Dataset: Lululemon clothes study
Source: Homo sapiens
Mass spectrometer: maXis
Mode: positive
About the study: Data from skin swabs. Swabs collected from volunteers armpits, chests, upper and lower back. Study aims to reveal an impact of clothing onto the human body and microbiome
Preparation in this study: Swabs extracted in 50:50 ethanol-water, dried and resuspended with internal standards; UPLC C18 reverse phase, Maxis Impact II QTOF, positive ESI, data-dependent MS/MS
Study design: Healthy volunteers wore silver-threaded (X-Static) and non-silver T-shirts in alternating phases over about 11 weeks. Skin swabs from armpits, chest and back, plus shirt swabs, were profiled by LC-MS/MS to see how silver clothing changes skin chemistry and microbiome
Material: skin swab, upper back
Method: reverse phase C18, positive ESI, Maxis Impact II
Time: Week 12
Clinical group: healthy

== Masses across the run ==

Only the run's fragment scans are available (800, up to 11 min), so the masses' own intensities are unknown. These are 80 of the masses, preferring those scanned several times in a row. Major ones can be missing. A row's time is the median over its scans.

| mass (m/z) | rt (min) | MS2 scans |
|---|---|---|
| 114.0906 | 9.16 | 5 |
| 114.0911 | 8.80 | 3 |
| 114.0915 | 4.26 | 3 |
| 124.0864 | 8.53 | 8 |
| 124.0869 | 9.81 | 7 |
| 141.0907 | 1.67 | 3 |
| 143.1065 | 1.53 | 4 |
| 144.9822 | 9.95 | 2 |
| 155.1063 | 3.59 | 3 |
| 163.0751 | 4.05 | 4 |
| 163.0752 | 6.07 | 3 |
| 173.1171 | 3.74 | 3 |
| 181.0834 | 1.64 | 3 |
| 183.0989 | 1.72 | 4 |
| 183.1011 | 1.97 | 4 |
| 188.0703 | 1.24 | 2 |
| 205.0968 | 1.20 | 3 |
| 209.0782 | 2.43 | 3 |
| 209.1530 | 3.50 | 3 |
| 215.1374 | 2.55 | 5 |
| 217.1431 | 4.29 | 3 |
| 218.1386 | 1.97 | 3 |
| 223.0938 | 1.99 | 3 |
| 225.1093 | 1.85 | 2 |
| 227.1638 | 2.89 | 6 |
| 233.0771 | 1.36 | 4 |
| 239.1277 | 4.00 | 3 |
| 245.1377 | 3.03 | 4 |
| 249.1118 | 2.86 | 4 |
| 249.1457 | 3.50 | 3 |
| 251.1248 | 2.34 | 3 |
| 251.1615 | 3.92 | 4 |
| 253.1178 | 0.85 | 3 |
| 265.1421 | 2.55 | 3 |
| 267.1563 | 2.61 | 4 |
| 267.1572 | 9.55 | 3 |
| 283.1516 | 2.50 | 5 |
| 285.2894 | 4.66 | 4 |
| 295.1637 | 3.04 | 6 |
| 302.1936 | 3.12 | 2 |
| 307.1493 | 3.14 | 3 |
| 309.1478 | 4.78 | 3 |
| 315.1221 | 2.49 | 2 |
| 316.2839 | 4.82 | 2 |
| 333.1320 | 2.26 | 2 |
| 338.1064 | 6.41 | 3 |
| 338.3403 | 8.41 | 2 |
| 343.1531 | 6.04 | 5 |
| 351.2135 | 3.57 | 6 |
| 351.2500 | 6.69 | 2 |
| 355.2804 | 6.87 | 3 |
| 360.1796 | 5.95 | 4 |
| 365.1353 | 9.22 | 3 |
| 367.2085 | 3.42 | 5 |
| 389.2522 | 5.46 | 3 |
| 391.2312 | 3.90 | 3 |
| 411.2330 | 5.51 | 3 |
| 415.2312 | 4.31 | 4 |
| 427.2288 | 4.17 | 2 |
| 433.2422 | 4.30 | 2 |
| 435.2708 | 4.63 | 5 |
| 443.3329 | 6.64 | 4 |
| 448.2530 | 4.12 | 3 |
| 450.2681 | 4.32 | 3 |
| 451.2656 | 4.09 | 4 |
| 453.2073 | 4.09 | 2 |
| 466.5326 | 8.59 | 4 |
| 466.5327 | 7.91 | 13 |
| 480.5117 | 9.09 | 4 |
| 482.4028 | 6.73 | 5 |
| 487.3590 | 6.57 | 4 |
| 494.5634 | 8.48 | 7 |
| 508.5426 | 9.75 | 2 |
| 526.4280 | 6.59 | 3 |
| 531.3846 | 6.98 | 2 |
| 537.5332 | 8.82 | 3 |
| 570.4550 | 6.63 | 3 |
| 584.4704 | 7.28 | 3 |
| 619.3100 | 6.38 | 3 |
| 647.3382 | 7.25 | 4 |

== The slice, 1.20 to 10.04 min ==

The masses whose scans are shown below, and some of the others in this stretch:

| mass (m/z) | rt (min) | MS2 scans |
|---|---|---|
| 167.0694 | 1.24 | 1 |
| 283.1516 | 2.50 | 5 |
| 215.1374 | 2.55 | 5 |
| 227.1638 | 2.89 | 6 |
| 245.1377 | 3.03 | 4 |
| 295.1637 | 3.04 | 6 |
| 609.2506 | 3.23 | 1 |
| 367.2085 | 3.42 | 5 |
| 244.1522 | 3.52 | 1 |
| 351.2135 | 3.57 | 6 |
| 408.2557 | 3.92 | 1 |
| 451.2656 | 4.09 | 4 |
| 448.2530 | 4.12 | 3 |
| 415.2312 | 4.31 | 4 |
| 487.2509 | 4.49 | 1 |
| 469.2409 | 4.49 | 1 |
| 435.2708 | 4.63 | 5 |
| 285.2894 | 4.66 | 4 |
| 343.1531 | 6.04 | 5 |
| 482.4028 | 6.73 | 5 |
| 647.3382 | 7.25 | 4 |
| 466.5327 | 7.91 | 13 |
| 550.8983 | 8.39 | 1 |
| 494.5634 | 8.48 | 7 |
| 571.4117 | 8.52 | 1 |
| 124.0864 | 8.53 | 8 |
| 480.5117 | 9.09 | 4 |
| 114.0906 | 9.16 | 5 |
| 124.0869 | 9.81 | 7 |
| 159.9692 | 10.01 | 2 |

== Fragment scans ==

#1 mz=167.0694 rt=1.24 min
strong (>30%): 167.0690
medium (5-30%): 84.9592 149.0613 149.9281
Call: Best ion formula, uncertain: C9H11O3+.

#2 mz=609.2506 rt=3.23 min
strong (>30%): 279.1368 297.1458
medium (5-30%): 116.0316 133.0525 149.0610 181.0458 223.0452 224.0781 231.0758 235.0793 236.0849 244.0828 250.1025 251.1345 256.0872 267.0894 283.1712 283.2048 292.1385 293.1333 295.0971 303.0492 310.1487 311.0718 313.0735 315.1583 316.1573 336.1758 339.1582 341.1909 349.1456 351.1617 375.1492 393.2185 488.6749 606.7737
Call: Best ion formula, uncertain: C30H41O13+. A better scan would help confirm this. Confidence 0.66.
Annotated peaks:
  149.0610 C9H9O2+
  223.0452 C7H11O8+
  235.0793 C9H15O7+
  267.0894 C13H15O6+
  279.1368 C19H19O2+
  283.1712 C19H23O2+
  283.2048 C20H27O+
  293.1333 C23H17+
  295.0971 C18H15O4+
  297.1458 C19H21O3+
  303.0492 C15H11O7+
  311.0718 C21H11O3+
  315.1583 C19H23O4+
  339.1582 C21H23O4+
  349.1456 C15H25O9+
  375.1492 C13H27O12+
  393.2185 C29H29O+

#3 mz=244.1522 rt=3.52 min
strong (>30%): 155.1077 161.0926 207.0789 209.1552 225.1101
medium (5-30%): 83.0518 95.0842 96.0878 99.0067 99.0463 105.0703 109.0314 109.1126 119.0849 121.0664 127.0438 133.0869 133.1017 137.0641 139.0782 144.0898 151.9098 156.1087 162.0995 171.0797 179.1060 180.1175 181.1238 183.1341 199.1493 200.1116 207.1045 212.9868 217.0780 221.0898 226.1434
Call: Best ion formula, uncertain: C12H22NO4+. A better scan would help confirm this. Much of the strong signal is not assigned to this ion.

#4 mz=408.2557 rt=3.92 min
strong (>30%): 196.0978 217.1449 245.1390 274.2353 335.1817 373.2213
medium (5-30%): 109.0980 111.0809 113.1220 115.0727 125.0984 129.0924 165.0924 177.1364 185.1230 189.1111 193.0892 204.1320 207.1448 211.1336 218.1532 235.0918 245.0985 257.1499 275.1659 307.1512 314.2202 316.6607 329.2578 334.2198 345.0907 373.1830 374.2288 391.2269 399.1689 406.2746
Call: Losses from the precursor: NH3 to 391.2269, H2O + NH3 to 373.2213.

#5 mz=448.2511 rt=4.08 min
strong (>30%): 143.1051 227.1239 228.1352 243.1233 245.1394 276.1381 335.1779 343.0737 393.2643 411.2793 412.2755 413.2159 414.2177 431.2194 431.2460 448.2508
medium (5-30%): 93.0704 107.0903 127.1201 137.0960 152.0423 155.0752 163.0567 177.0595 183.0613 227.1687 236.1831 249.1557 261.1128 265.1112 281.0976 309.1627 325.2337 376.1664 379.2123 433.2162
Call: Losses from the precursor: H2O + NH3 to 413.2159, HCl to 412.2755.

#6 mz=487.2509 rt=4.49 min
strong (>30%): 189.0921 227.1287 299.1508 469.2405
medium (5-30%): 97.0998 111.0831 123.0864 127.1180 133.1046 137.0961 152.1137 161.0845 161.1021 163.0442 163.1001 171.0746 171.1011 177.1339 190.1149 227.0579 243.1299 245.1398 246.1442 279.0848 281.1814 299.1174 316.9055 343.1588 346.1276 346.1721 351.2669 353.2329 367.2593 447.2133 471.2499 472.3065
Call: Losses from the precursor: H2O to 469.2405. Low-mass fragments fit 97.0998 C7H13+.

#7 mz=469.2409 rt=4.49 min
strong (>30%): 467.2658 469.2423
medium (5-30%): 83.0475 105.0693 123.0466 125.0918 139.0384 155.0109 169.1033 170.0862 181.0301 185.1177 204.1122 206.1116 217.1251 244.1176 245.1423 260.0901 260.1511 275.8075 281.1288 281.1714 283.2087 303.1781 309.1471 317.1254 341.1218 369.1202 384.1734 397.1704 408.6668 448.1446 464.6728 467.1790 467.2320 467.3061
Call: Best ion formula, uncertain: C22H38NaO9+. This ion alone may not settle the call.

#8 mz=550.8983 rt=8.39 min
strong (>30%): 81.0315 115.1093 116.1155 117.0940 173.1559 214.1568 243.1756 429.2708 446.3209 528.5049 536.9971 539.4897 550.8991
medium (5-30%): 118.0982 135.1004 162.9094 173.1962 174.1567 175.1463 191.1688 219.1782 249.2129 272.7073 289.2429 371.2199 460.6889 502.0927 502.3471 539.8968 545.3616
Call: Low-mass fragments fit 135.1004 C6H15O3+, 118.0982 C4H12N3O+.

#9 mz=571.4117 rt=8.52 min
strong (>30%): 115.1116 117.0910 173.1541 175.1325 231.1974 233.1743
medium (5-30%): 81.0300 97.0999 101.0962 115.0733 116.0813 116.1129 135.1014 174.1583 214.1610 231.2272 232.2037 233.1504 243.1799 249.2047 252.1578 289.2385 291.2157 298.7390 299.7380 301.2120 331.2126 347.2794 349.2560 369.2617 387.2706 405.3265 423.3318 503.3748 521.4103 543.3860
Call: Losses from the precursor: C2H4 to 543.3860. Low-mass fragments fit 135.1014 C6H15O3+, 97.0999 C7H13+.

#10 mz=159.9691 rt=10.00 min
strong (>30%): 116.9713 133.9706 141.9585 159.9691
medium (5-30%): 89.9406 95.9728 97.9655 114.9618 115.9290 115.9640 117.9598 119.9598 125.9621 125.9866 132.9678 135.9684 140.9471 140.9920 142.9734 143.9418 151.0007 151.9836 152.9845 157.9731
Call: Losses from the precursor: H2O to 141.9585, C2H2O to 117.9598.

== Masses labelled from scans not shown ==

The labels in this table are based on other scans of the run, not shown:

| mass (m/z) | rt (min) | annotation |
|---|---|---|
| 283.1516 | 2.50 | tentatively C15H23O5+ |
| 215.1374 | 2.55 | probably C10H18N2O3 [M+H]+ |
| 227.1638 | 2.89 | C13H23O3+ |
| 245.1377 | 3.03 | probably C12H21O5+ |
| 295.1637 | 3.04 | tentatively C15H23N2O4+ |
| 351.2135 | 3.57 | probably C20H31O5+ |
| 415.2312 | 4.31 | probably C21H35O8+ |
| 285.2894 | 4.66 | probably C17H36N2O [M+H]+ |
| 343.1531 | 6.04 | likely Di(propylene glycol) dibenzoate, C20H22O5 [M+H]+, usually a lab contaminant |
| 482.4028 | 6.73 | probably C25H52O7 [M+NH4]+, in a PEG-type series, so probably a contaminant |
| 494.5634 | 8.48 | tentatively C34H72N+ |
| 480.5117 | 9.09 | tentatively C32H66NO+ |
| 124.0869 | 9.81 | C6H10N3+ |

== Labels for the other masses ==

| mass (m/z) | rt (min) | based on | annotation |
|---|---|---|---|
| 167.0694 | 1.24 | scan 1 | tentatively C9H11O3+ |
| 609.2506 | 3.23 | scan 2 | tentatively C30H41O13+ |
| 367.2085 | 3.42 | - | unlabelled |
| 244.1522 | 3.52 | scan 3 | tentatively C12H22NO4+ (the spectrum may be mixed) |
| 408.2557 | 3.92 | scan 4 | unlabelled |
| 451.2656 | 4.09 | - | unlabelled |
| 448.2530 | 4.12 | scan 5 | unlabelled |
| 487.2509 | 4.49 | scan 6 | unlabelled |
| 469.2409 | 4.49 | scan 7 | tentatively C22H38NaO9+ |
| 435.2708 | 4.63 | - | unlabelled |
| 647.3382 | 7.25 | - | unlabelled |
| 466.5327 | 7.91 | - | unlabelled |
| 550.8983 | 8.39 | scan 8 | unlabelled |
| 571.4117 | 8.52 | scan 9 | unlabelled |
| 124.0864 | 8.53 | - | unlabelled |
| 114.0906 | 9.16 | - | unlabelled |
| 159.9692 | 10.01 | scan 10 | unlabelled |